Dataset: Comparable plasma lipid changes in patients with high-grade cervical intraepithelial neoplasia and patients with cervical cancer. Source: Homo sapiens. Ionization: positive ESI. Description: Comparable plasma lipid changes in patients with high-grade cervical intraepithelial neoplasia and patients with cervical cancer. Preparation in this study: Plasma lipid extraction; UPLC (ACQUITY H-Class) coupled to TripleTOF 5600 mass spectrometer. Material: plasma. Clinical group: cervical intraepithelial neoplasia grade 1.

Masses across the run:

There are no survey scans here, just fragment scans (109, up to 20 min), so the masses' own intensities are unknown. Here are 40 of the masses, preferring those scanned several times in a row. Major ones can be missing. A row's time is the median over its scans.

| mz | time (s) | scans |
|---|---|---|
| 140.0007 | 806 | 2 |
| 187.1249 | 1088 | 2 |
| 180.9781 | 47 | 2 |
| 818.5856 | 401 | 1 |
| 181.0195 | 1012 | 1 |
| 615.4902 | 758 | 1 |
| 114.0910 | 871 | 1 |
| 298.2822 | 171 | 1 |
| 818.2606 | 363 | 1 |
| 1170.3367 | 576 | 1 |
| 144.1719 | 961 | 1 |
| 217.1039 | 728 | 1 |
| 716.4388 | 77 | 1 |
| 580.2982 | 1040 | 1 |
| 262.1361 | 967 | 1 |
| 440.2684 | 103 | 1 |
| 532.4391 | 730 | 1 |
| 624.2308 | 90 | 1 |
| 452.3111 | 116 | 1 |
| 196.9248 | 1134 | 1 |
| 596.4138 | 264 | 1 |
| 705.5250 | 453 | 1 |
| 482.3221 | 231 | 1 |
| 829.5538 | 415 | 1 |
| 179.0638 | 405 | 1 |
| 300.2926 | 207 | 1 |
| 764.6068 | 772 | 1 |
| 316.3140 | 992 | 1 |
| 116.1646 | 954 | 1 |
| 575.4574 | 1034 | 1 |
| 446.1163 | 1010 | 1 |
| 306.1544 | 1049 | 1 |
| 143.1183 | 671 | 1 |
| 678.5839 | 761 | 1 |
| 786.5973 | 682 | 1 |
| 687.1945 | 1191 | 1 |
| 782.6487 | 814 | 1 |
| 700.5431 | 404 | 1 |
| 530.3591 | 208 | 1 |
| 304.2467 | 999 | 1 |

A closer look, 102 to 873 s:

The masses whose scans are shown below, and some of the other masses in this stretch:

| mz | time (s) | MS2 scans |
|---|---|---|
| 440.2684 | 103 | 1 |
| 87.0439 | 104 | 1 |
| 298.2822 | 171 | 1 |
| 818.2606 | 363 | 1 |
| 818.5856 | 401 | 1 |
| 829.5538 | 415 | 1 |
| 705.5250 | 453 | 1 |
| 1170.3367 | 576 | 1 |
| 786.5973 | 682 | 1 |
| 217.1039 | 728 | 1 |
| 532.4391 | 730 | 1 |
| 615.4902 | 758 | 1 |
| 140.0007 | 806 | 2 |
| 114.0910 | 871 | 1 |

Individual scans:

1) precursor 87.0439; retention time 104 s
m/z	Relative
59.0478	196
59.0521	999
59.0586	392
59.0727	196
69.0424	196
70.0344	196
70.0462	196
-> Best ion formula, uncertain: C4H7O2+. The call may need more than this one scan.

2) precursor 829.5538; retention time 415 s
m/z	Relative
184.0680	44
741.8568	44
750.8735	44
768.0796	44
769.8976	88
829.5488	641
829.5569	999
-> Best ion formula, uncertain: C48H79NO8P+. The selected precursor is its M+1 isotope peak.

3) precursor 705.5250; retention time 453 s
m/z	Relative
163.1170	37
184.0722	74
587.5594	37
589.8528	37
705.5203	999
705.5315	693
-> Probably PC 30:1, C38H74NO8P, as [M+H]+. The selected precursor is its M+1 isotope peak. Confidence 0.71.

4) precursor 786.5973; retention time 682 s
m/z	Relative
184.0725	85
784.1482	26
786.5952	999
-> Best ion formula, uncertain: C44H85NO8P+. Confidence 0.66.
Peak assignments: 184.0725: C5H15NO4P+ | 786.5952: precursor

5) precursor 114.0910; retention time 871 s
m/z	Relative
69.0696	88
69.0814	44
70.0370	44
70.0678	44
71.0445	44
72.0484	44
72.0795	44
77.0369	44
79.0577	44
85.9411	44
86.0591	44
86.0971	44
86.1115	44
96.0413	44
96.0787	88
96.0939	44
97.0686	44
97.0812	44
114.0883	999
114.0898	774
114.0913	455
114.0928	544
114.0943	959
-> Ion C6H12NO+, likely [M+H]+ of C6H11NO; structure open.

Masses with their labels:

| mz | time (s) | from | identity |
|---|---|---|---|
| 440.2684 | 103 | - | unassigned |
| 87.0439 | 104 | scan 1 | tentatively C4H7O2+ |
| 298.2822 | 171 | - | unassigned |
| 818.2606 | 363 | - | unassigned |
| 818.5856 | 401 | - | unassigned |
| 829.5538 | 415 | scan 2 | perhaps an isotope peak of C48H79NO8P+ |
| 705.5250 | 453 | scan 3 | perhaps an isotope peak of C38H75NO8P+ |
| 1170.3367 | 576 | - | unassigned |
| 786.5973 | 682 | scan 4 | tentatively C44H85NO8P+ |
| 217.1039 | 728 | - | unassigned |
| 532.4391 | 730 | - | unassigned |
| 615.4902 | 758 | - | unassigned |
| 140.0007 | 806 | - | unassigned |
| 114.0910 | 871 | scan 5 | probably C6H11NO [M+H]+ |